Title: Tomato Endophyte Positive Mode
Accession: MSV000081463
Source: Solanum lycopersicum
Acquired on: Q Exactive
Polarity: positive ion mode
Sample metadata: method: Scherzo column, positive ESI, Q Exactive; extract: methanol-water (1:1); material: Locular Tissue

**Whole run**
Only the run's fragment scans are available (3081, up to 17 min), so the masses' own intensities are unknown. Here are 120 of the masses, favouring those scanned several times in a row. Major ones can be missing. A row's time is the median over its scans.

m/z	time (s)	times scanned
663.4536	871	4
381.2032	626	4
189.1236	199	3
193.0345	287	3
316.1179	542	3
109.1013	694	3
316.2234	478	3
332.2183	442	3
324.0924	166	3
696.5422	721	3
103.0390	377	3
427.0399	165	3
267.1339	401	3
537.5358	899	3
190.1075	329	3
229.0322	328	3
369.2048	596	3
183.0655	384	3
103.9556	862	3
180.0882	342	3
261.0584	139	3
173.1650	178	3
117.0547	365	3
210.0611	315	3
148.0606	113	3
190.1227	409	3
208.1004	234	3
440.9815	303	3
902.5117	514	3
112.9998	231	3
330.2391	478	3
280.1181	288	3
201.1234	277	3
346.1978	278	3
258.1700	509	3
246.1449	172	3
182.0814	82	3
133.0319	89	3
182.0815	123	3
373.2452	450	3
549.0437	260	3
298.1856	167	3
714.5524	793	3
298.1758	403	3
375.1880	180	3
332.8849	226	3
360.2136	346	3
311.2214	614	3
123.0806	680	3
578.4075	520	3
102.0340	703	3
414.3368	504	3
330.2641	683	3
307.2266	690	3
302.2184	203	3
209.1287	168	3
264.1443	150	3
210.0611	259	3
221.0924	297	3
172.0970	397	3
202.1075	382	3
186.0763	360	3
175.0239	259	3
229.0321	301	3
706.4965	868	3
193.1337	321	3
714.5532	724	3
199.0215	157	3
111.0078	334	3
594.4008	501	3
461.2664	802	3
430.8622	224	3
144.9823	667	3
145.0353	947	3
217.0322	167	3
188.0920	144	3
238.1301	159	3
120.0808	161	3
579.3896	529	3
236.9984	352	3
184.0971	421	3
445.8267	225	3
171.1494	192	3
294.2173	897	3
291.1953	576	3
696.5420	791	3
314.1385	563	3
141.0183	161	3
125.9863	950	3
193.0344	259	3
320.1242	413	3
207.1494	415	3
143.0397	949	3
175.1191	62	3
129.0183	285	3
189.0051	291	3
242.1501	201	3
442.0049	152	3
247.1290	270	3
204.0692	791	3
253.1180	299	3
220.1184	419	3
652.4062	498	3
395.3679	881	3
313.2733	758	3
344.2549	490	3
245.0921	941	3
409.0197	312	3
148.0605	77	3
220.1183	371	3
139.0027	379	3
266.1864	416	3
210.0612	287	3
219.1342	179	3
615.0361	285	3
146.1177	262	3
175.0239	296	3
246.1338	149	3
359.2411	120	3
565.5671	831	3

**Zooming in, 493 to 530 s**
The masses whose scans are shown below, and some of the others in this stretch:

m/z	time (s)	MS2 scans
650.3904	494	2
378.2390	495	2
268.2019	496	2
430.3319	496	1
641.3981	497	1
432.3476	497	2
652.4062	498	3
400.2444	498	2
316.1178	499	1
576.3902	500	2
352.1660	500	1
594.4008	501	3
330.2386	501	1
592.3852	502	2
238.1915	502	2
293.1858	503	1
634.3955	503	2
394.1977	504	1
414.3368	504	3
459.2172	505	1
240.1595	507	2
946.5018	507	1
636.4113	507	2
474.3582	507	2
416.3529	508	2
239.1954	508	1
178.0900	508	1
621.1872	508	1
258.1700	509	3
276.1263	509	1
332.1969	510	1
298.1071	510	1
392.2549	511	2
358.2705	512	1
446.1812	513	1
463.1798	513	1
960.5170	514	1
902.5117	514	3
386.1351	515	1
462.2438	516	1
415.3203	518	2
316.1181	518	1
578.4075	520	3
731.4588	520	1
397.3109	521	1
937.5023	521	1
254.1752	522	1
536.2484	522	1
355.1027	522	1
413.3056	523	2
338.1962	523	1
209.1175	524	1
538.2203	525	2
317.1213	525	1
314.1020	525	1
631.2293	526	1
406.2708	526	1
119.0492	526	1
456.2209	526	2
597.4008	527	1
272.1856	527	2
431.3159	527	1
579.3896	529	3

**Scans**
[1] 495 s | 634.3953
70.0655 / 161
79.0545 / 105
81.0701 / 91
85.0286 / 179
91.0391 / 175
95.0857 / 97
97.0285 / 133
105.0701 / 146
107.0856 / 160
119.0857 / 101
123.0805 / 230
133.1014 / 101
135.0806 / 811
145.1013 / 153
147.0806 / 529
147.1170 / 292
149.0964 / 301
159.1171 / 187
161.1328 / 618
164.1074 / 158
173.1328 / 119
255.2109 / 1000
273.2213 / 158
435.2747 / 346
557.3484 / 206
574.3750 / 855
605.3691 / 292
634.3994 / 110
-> Best ion formula, uncertain: C35H56NO9+. Estimated probability 0.52.
Peak formulas, by exact mass: m/z 634.3994 precursor; m/z 605.3691 C34H53O9+ (loss of CH3N); m/z 574.3750 C33H52NO7+ (loss of C2H4O2); m/z 557.3484 C33H49O7+ (loss of C2H7NO2); m/z 435.2747 C25H39O6+; m/z 273.2213 C19H29O+; m/z 255.2109 C19H27+; m/z 173.1328 C13H17+; m/z 164.1074 C10H14NO+; m/z 161.1328 C12H17+; m/z 159.1171 C12H15+; m/z 149.0964 C10H13O+; m/z 147.1170 C11H15+; m/z 147.0806 C10H11O+; m/z 145.1013 C11H13+; m/z 135.0806 C9H11O+; m/z 133.1014 C10H13+; m/z 123.0805 C8H11O+; m/z 119.0857 C9H11+; m/z 107.0856 C8H11+; m/z 105.0701 C8H9+; m/z 97.0285 C5H5O2+; m/z 95.0857 C7H11+; m/z 91.0391 C3H7O3+; m/z 85.0286 C4H5O2+; m/z 81.0701 C6H9+; m/z 79.0545 C6H7+; m/z 70.0655 C4H8N+

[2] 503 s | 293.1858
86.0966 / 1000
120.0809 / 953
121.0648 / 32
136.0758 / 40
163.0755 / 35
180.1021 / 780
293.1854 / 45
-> [M+H]+ of C16H24N2O3; probably COC(=O)C(Cc1ccccc1)NC(=O)C(N)CC(C)C or a near isomer. Estimated probability 0.70. Likely class: Carboxylic acids and derivatives.
Peak formulas, by exact mass: m/z 293.1854 precursor; m/z 180.1021 C10H14NO2+; m/z 120.0809 C8H10N+; m/z 86.0966 C5H12N+

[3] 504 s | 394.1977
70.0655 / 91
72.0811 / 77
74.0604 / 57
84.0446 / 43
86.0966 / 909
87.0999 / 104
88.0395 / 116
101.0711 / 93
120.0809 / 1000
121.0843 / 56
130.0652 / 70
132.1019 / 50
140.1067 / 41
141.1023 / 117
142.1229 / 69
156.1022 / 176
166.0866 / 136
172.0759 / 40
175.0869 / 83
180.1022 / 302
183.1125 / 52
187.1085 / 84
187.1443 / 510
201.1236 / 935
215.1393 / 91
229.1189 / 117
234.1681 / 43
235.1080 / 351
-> Likely formula C19H27N3O6 ([M+H]+, ion C19H28N3O6+). Estimated probability 0.93. Likely class: Polypeptides. A better scan would help confirm this.
Peak formulas, by exact mass: m/z 235.1080 C12H15N2O3+; m/z 229.1189 C10H17N2O4+; m/z 215.1393 C10H19N2O3+; m/z 201.1236 C9H17N2O3+; m/z 187.1443 C9H19N2O2+; m/z 187.1085 C8H15N2O3+; m/z 183.1125 C9H15N2O2+; m/z 180.1022 C10H14NO2+; m/z 175.0869 C10H11N2O+; m/z 172.0759 C11H10NO+; m/z 166.0866 C9H12NO2+; m/z 156.1022 C8H14NO2+; m/z 142.1229 C8H16NO+; m/z 141.1023 C7H13N2O+; m/z 140.1067 C8H14NO+; m/z 132.1019 C6H14NO2+; m/z 130.0652 C9H8N+; m/z 120.0809 C8H10N+; m/z 101.0711 C4H9N2O+; m/z 88.0395 C3H6NO2+; m/z 86.0966 C5H12N+; m/z 84.0446 C4H6NO+; m/z 74.0604 C3H8NO+; m/z 72.0811 C4H10N+; m/z 70.0655 C4H8N+

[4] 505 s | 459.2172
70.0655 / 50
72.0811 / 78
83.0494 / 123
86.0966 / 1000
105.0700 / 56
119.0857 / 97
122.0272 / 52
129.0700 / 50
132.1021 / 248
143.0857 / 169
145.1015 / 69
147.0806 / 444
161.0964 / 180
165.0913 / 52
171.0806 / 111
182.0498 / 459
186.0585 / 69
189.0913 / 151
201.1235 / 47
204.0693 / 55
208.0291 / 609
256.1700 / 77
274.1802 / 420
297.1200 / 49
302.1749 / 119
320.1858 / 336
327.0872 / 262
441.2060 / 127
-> Best ion formula, uncertain: C21H35N2O7S+. Estimated probability 0.59.
Peak formulas, by exact mass: m/z 441.2060 C21H33N2O6S+ (loss of H2O); m/z 320.1858 C18H26NO4+; m/z 302.1749 C18H24NO3+; m/z 274.1802 C17H24NO2+; m/z 256.1700 C17H22NO+; m/z 204.0693 C8H14NO3S+; m/z 201.1235 C9H17N2O3+; m/z 189.0913 C12H13O2+; m/z 186.0585 C8H12NO2S+; m/z 171.0806 C12H11O+; m/z 165.0913 C10H13O2+; m/z 161.0964 C11H13O+; m/z 147.0806 C10H11O+; m/z 145.1015 C11H13+; m/z 143.0857 C11H11+; m/z 132.1021 C6H14NO2+; m/z 129.0700 C10H9+; m/z 122.0272 C3H8NO2S+; m/z 119.0857 C9H11+; m/z 105.0700 C8H9+; m/z 86.0966 C5H12N+; m/z 83.0494 C5H7O+; m/z 72.0811 C4H10N+; m/z 70.0655 C4H8N+

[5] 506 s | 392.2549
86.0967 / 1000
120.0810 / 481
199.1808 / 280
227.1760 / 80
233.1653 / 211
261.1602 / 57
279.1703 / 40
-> [M+H]+ of C21H33N3O4; a weak lead is Leu-Leu-Phe, CC(C)CC(N)C(=O)NC(CC(C)C)C(=O)NC(Cc1ccccc1)C(=O)O or something close to it. Estimated probability 0.52. Likely class: Polypeptides.
Peak formulas, by exact mass: m/z 279.1703 C15H23N2O3+; m/z 261.1602 C15H21N2O2+; m/z 233.1653 C14H21N2O+; m/z 227.1760 C12H23N2O2+; m/z 199.1808 C11H23N2O+; m/z 120.0810 C8H10N+; m/z 86.0967 C5H12N+
Chance of each structure for C21H33N3O4 [M+H]+: 0.21 Leu-Leu-Phe, CC(C)CC(N)C(=O)NC(CC(C)C)C(=O)NC(Cc1ccccc1)C(=O)O; 0.05 Ile-Leu-Phe, CCC(C)C(N)C(=O)NC(CC(C)C)C(=O)NC(Cc1ccccc1)C(=O)O; 0.05 Leu-Ile-Phe, CCC(C)C(NC(=O)C(N)CC(C)C)C(=O)NC(Cc1ccccc1)C(=O)O; 0.04 Ile-Ile-Phe, CCC(C)C(N)C(=O)NC(C(=O)NC(Cc1ccccc1)C(=O)O)C(C)CC; 0.65 none of these

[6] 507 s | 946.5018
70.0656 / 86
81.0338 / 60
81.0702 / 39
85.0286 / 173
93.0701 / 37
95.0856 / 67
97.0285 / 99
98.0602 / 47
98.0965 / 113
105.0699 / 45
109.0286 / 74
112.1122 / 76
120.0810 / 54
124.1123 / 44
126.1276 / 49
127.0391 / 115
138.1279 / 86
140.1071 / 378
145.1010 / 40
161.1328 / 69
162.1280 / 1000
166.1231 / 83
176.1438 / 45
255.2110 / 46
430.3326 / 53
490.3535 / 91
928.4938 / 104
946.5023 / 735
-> Likely formula C46H75NO19 ([M+H]+, ion C46H76NO19+). Estimated probability 0.78.
Peak formulas, by exact mass: m/z 946.5023 precursor; m/z 928.4938 C46H74NO18+ (loss of H2O); m/z 490.3535 C29H48NO5+; m/z 430.3326 C27H44NO3+; m/z 255.2110 C19H27+; m/z 176.1438 C12H18N+; m/z 166.1231 C10H16NO+; m/z 162.1280 C11H16N+; m/z 161.1328 C12H17+; m/z 140.1071 C8H14NO+; m/z 138.1279 C9H16N+; m/z 127.0391 C6H7O3+; m/z 126.1276 C8H16N+; m/z 124.1123 C8H14N+; m/z 120.0810 C8H10N+; m/z 112.1122 C7H14N+; m/z 109.0286 C6H5O2+; m/z 105.0699 C8H9+; m/z 98.0965 C6H12N+; m/z 98.0602 C5H8NO+; m/z 97.0285 C5H5O2+; m/z 95.0856 C7H11+; m/z 85.0286 C4H5O2+; m/z 81.0338 C5H5O+; m/z 70.0656 C4H8N+

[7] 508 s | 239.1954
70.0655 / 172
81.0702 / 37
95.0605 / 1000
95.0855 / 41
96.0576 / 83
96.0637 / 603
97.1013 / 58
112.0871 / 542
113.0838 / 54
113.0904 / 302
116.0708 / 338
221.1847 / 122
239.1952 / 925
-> Likely formula C13H23N3O ([M+H]+, ion C13H24N3O+). Estimated probability 0.93. Likely class: Fatty Acyls. What was isolated is the M+1 isotope of that ion.

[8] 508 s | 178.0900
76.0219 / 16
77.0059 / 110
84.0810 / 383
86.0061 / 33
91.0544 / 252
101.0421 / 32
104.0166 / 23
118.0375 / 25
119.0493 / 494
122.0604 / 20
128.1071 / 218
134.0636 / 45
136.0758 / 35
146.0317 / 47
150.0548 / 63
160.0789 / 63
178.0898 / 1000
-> Best ion formula, uncertain: C7H16NO2S+. Estimated probability 0.64.
Peak formulas, by exact mass: m/z 178.0898 precursor; m/z 160.0789 C7H14NOS+ (loss of H2O); m/z 134.0636 C5H12NOS+ (loss of C2H4O); m/z 128.1071 C7H14NO+ (loss of H2OS); m/z 104.0166 C3H6NOS+ (loss of C4H10O); m/z 101.0421 C5H9S+ (loss of C2H7NO2); m/z 91.0544 C7H7+; m/z 86.0061 C3H4NS+; m/z 84.0810 C5H10N+ (loss of C2H6O2S); m/z 77.0059 C2H5OS+

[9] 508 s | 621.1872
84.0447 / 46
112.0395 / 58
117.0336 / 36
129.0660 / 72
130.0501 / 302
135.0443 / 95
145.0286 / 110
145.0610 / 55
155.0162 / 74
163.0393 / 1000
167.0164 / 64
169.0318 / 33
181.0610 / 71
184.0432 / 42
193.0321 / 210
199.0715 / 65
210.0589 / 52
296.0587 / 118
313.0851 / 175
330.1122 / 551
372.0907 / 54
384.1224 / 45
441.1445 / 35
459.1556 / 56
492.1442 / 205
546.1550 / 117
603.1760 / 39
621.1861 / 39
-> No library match. Candidate ion formulas, none certain: C27H33N4O11S+ 0.23. Precursor loses C2H5NO2 to 546.1550, C5H7NO3 to 492.1442. Fragments with one fitting formula: 145.0610 C5H9N2O3+, 130.0501 C5H8NO3+, 129.0660 C5H9N2O2+, 112.0395 C5H6NO2+.

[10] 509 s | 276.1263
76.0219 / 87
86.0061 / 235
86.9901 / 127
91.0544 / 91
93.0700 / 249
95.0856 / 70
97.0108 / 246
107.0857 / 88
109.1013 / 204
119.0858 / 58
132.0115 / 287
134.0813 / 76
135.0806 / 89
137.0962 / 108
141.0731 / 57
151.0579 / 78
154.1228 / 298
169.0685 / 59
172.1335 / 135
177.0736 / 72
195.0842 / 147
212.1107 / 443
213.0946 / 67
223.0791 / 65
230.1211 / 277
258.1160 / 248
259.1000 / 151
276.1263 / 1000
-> Tentatively 2-(7-carboxyheptyl)-1,3-thiazolidine-4-carboxylic acid, O=C(O)CCCCCCCC1NC(C(=O)O)CS1 (C12H21NO4S, [M+H]+). Estimated probability 0.68. Likely class: Carboxylic acids and derivatives.
Peak formulas, by exact mass: m/z 276.1263 precursor; m/z 259.1000 C12H19O4S+ (loss of NH3); m/z 258.1160 C12H20NO3S+ (loss of H2O); m/z 230.1211 C11H20NO2S+ (loss of CH2O2); m/z 223.0791 C12H15O2S+ (loss of 2 H2O + NH3); m/z 213.0946 C11H17O2S+ (loss of CH5NO2); m/z 212.1107 C11H18NOS+ (loss of CH2O2 + H2O); m/z 195.0842 C11H15OS+; m/z 177.0736 C11H13S+; m/z 172.1335 C9H18NO2+; m/z 169.0685 C9H13OS+; m/z 154.1228 C9H16NO+; m/z 151.0579 C9H11S+; m/z 141.0731 C8H13S+; m/z 137.0962 C9H13O+; m/z 135.0806 C9H11O+; m/z 134.0813 C5H12NO3+; m/z 132.0115 C4H6NO2S+; m/z 119.0858 C9H11+; m/z 109.1013 C8H13+; m/z 107.0857 C8H11+; m/z 97.0108 C5H5S+; m/z 95.0856 C7H11+; m/z 93.0700 C7H9+; m/z 91.0544 C7H7+; m/z 86.9901 C3H3OS+; m/z 86.0061 C3H4NS+; m/z 76.0219 C2H6NS+
Chance of each structure for C12H21NO4S [M+H]+: 0.68 2-(7-carboxyheptyl)-1,3-thiazolidine-4-carboxylic acid, O=C(O)CCCCCCCC1NC(C(=O)O)CS1; 0.32 none of these

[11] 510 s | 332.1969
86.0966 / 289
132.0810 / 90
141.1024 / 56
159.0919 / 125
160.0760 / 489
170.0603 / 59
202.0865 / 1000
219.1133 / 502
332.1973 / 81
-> [M+H]+ of C18H25N3O3; a weak lead is COC(=O)C(Cc1c[nH]c2ccccc12)NC(=O)C(N)CC(C)C or something close to it. Estimated probability 0.61. Likely class: Carboxylic acids and derivatives.
Peak formulas, by exact mass: m/z 332.1973 precursor; m/z 219.1133 C12H15N2O2+; m/z 202.0865 C12H12NO2+; m/z 170.0603 C11H8NO+; m/z 160.0760 C10H10NO+; m/z 159.0919 C10H11N2+; m/z 141.1024 C7H13N2O+; m/z 132.0810 C9H10N+; m/z 86.0966 C5H12N+

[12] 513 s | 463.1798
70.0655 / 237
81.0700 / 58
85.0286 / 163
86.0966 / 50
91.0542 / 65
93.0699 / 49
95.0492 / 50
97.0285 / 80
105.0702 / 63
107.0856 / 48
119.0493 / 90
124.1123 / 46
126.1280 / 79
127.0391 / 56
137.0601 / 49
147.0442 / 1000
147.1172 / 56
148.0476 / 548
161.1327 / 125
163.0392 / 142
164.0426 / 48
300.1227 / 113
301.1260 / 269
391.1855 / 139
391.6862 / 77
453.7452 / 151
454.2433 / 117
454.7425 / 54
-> Likely formula C23H27NO9 ([M+H]+, ion C23H28NO9+). Estimated probability 0.86. Likely class: Organooxygen compounds. What was isolated is the M+1 isotope of that ion.

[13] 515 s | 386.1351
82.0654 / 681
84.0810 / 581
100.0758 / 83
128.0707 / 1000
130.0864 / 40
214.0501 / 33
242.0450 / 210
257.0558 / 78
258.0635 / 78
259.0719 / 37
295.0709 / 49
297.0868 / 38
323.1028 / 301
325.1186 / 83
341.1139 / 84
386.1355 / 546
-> Likely formula C19H19N3O6 ([M+H]+, ion C19H20N3O6+). Estimated probability 0.71.
Peak formulas, by exact mass: m/z 386.1355 precursor; m/z 341.1139 C18H17N2O5+ (loss of CH3NO); m/z 325.1186 C18H17N2O4+ (loss of CH3NO2); m/z 323.1028 C18H15N2O4+ (loss of CH5NO2); m/z 295.0709 C16H11N2O4+ (loss of C3H9NO2); m/z 257.0558 C13H9N2O4+; m/z 242.0450 C13H8NO4+; m/z 128.0707 C6H10NO2+; m/z 100.0758 C5H10NO+; m/z 84.0810 C5H10N+; m/z 82.0654 C5H8N+

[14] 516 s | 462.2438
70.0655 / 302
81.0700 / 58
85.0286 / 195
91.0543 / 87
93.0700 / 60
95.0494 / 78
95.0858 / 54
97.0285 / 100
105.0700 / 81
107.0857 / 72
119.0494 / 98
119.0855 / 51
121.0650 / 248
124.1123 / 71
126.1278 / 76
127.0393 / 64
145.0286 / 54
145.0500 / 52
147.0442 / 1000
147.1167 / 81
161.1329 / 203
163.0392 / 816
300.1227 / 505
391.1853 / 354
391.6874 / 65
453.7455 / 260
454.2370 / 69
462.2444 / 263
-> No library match. Formula: undetermined. Fragments with one fitting formula: 161.1329 C12H17+, 147.1167 C11H15+, 145.0500 C6H9O4+, 127.0393 C6H7O3+, 126.1278 C8H16N+, 124.1123 C8H14N+, 121.0650 C8H9O+, 119.0855 C9H11+, 107.0857 C8H11+, 105.0700 C8H9+, 97.0285 C5H5O2+, 95.0858 C7H11+, 95.0494 C6H7O+, 93.0700 C7H9+, 91.0543 C7H7+, 85.0286 C4H5O2+, 81.0700 C6H9+, 70.0655 C4H8N+. Often a marker: 70.0655 (proline immonium); isomers are possible.

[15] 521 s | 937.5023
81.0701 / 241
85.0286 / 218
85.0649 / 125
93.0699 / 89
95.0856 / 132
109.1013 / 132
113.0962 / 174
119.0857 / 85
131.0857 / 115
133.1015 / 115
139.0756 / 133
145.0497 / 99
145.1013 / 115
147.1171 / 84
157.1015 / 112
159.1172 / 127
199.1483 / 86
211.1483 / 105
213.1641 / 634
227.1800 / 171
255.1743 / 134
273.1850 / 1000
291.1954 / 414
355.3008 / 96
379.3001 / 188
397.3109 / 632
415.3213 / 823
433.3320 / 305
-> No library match. Formula: undetermined. Fragments with one fitting formula: 159.1172 C12H15+, 157.1015 C12H13+, 147.1171 C11H15+, 145.1013 C11H13+, 133.1015 C10H13+, 131.0857 C10H11+, 119.0857 C9H11+, 113.0962 C7H13O+, 109.1013 C8H13+, 95.0856 C7H11+, 93.0699 C7H9+, 85.0649 C5H9O+, 85.0286 C4H5O2+, 81.0701 C6H9+.

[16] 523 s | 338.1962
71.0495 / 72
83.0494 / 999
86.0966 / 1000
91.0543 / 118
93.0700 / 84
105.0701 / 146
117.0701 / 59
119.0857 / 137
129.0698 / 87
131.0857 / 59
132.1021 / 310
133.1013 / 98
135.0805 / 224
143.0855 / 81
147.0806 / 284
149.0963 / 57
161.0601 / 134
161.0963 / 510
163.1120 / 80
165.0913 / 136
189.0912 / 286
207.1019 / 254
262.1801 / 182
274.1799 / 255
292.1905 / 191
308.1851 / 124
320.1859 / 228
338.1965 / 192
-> Ion formula C18H28NO5+; adduct and structure open. Estimated probability 1.00. Likely class: Carboxylic acids and derivatives.
Peak formulas, by exact mass: m/z 338.1965 precursor; m/z 320.1859 C18H26NO4+ (loss of H2O); m/z 308.1851 C17H26NO4+ (loss of CH2O); m/z 292.1905 C17H26NO3+ (loss of CH2O2); m/z 274.1799 C17H24NO2+ (loss of CH2O2 + H2O); m/z 262.1801 C16H24NO2+ (loss of C2H4O3); m/z 207.1019 C12H15O3+; m/z 189.0912 C12H13O2+; m/z 165.0913 C10H13O2+; m/z 163.1120 C11H15O+; m/z 161.0963 C11H13O+; m/z 161.0601 C10H9O2+; m/z 149.0963 C10H13O+; m/z 147.0806 C10H11O+; m/z 143.0855 C11H11+; m/z 135.0805 C9H11O+; m/z 133.1013 C10H13+; m/z 132.1021 C6H14NO2+; m/z 131.0857 C10H11+; m/z 129.0698 C10H9+; m/z 119.0857 C9H11+; m/z 117.0701 C9H9+; m/z 105.0701 C8H9+; m/z 93.0700 C7H9+; m/z 91.0543 C7H7+; m/z 86.0966 C5H12N+; m/z 83.0494 C5H7O+; m/z 71.0495 C4H7O+
Chance of each structure for C18H27NO5 [M+H]+: 0.12 CCC(C)C(NC(=O)CC1CCC(=O)C1CC=CCC=O)C(=O)O; 0.88 none of these

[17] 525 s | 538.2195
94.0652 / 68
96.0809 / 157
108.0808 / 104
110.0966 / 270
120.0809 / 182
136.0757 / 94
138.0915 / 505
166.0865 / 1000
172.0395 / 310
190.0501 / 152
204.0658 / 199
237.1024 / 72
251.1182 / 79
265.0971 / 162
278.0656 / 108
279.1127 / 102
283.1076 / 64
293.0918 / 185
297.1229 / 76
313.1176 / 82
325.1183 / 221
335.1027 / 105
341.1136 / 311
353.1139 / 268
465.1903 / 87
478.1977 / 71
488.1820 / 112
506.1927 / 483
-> Likely formula C28H31N3O8 ([M+H]+, ion C28H32N3O8+). Estimated probability 0.81.
Peak formulas, by exact mass: m/z 506.1927 C27H28N3O7+ (loss of CH4O); m/z 488.1820 C27H26N3O6+; m/z 478.1977 C26H28N3O6+ (loss of C2H4O2); m/z 353.1139 C19H17N2O5+; m/z 341.1136 C18H17N2O5+; m/z 335.1027 C19H15N2O4+; m/z 325.1183 C18H17N2O4+; m/z 313.1176 C17H17N2O4+; m/z 297.1229 C17H17N2O3+; m/z 293.0918 C17H13N2O3+; m/z 283.1076 C16H15N2O3+; m/z 279.1127 C17H15N2O2+; m/z 278.0656 C13H12NO6+; m/z 265.0971 C16H13N2O2+; m/z 251.1182 C16H15N2O+; m/z 237.1024 C15H13N2O+; m/z 204.0658 C11H10NO3+; m/z 190.0501 C10H8NO3+; m/z 172.0395 C10H6NO2+; m/z 166.0865 C9H12NO2+; m/z 138.0915 C8H12NO+; m/z 136.0757 C8H10NO+; m/z 120.0809 C8H10N+; m/z 110.0966 C7H12N+; m/z 108.0808 C7H10N+; m/z 96.0809 C6H10N+; m/z 94.0652 C6H8N+

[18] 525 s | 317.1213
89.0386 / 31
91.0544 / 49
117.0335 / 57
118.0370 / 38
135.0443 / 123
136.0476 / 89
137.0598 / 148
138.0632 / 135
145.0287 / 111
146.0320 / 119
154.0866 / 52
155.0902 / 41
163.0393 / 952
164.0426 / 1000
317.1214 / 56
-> Best ion formula, uncertain: C17H18NO5+. What was isolated is the M+1 isotope of that ion. Estimated probability 0.80.

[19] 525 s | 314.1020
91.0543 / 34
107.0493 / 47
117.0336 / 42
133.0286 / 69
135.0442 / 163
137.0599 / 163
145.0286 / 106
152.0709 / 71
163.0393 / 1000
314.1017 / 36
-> Best ion formula, uncertain: C17H16NO5+. Estimated probability 0.51.
Peak formulas, by exact mass: m/z 314.1017 precursor; m/z 163.0393 C9H7O3+; m/z 152.0709 C8H10NO2+; m/z 145.0286 C9H5O2+; m/z 137.0599 C8H9O2+; m/z 135.0442 C8H7O2+; m/z 133.0286 C8H5O2+; m/z 117.0336 C8H5O+; m/z 107.0493 C7H7O+

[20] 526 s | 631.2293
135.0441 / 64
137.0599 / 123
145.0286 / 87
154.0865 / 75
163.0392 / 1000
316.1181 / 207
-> Ion formula C34H35N2O10+; adduct and structure open. Estimated probability 0.99.
Peak formulas, by exact mass: m/z 316.1181 C17H18NO5+; m/z 163.0392 C9H7O3+; m/z 154.0865 C8H12NO2+; m/z 145.0286 C9H5O2+; m/z 137.0599 C8H9O2+; m/z 135.0441 C8H7O2+

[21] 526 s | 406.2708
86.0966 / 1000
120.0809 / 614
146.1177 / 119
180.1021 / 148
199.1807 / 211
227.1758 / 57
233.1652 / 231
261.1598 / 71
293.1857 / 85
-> Likely formula C22H35N3O4 ([M+H]+, ion C22H36N3O4+). Estimated probability 1.00. Likely class: Polypeptides.
Peak formulas, by exact mass: m/z 293.1857 C16H25N2O3+; m/z 261.1598 C15H21N2O2+; m/z 233.1652 C14H21N2O+; m/z 227.1758 C12H23N2O2+; m/z 199.1807 C11H23N2O+; m/z 180.1021 C10H14NO2+; m/z 146.1177 C7H16NO2+; m/z 120.0809 C8H10N+; m/z 86.0966 C5H12N+
Chance of each structure for C22H35N3O4 [M+H]+: 0.19 COC(=O)C(Cc1ccccc1)NC(=O)C(CC(C)C)NC(=O)C(N)CC(C)C (in silico); 0.81 none of these

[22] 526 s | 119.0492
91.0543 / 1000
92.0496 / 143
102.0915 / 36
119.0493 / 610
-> Ion formula C8H7O+; adduct and structure open. Estimated probability 0.99.
Peak formulas, by exact mass: m/z 119.0493 precursor; m/z 91.0543 C7H7+ (loss of CO)
Chance of each structure for C8H8O2 [M+H-H2O]+: 0.13 Phenylacetic acid, O=C(O)Cc1ccccc1; 0.87 none of these

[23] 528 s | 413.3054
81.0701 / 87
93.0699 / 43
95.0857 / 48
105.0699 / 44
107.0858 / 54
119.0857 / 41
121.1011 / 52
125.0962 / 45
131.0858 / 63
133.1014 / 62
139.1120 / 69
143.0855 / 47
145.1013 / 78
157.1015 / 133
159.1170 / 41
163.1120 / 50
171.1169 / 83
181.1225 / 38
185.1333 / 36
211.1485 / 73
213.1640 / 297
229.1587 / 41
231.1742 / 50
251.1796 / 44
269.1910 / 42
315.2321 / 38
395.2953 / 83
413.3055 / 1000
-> Ion formula C27H41O3+; adduct and structure open. Estimated probability 1.00.
Peak formulas, by exact mass: m/z 413.3055 precursor; m/z 395.2953 C27H39O2+ (loss of H2O); m/z 315.2321 C21H31O2+ (loss of C6H10O); m/z 269.1910 C19H25O+; m/z 251.1796 C19H23+; m/z 231.1742 C16H23O+; m/z 229.1587 C16H21O+; m/z 213.1640 C16H21+; m/z 211.1485 C16H19+; m/z 185.1333 C14H17+; m/z 181.1225 C11H17O2+; m/z 171.1169 C13H15+; m/z 163.1120 C11H15O+; m/z 159.1170 C12H15+; m/z 157.1015 C12H13+; m/z 145.1013 C11H13+; m/z 143.0855 C11H11+; m/z 139.1120 C9H15O+; m/z 133.1014 C10H13+; m/z 131.0858 C10H11+; m/z 125.0962 C8H13O+; m/z 121.1011 C9H13+; m/z 119.0857 C9H11+; m/z 107.0858 C8H11+; m/z 105.0699 C8H9+; m/z 95.0857 C7H11+; m/z 93.0699 C7H9+; m/z 81.0701 C6H9+

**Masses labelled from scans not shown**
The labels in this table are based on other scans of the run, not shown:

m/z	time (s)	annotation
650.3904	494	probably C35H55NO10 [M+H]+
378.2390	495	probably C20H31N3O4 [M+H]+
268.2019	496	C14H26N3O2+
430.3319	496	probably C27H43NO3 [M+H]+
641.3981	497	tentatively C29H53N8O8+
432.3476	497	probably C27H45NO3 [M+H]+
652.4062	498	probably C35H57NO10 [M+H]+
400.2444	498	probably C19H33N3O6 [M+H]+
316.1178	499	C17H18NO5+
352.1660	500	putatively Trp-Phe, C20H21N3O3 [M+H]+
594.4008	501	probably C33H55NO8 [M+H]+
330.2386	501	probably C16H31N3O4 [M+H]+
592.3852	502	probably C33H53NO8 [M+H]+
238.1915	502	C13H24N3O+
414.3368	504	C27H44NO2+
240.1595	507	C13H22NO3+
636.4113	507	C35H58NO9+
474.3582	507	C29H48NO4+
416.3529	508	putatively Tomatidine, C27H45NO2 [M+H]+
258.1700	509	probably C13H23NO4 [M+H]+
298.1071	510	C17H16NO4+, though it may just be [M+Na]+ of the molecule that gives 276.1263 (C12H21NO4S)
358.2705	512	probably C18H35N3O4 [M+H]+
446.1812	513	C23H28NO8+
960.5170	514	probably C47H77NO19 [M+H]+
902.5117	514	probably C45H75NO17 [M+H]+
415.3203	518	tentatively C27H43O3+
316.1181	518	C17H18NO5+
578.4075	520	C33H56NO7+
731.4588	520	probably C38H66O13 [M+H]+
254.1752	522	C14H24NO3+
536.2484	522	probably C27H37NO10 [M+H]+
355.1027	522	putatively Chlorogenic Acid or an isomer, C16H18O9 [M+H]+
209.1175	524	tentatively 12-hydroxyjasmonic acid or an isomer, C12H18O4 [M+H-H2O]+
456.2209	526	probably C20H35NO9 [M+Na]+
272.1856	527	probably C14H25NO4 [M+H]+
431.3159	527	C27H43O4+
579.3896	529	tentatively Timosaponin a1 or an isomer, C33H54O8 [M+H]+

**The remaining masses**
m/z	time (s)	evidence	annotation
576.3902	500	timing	probably [M+H-H2O]+ of the molecule that gives 594.4008 (C33H55NO8)
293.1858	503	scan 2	likely COC(=O)C(Cc1ccccc1)NC(=O)C(N)CC(C)C or an isomer, C16H24N2O3 [M+H]+
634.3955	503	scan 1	tentatively C35H56NO9+
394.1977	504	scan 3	probably C19H27N3O6 [M+H]+
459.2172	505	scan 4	tentatively C21H35N2O7S+
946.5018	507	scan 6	probably C46H75NO19 [M+H]+
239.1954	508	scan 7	perhaps an isotope peak of C13H24N3O+
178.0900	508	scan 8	tentatively C7H16NO2S+
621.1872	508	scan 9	unknown
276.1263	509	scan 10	tentatively 2-(7-carboxyheptyl)-1,3-thiazolidine-4-carboxylic acid, C12H21NO4S [M+H]+
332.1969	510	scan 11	tentatively COC(=O)C(Cc1c[nH]c2ccccc12)NC(=O)C(N)CC(C)C or an isomer, C18H25N3O3 [M+H]+
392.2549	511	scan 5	tentatively Leu-Leu-Phe or an isomer, C21H33N3O4 [M+H]+
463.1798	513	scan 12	perhaps an isotope peak of C23H28NO9+
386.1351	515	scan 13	probably C19H19N3O6 [M+H]+
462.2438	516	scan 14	unknown
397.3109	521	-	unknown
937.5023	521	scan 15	unknown
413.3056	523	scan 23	C27H41O3+
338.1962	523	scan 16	C18H28NO5+
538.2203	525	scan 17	probably C28H31N3O8 [M+H]+
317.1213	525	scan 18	perhaps an isotope peak of C17H18NO5+
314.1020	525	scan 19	tentatively C17H16NO5+
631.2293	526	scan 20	C34H35N2O10+
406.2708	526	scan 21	probably C22H35N3O4 [M+H]+
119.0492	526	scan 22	C8H7O+
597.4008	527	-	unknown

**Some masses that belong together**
- At 501 s, 2 masses probably come from one molecule, C33H55NO8: 594.4008 [M+H]+ and 576.3902 [M+H-H2O]+.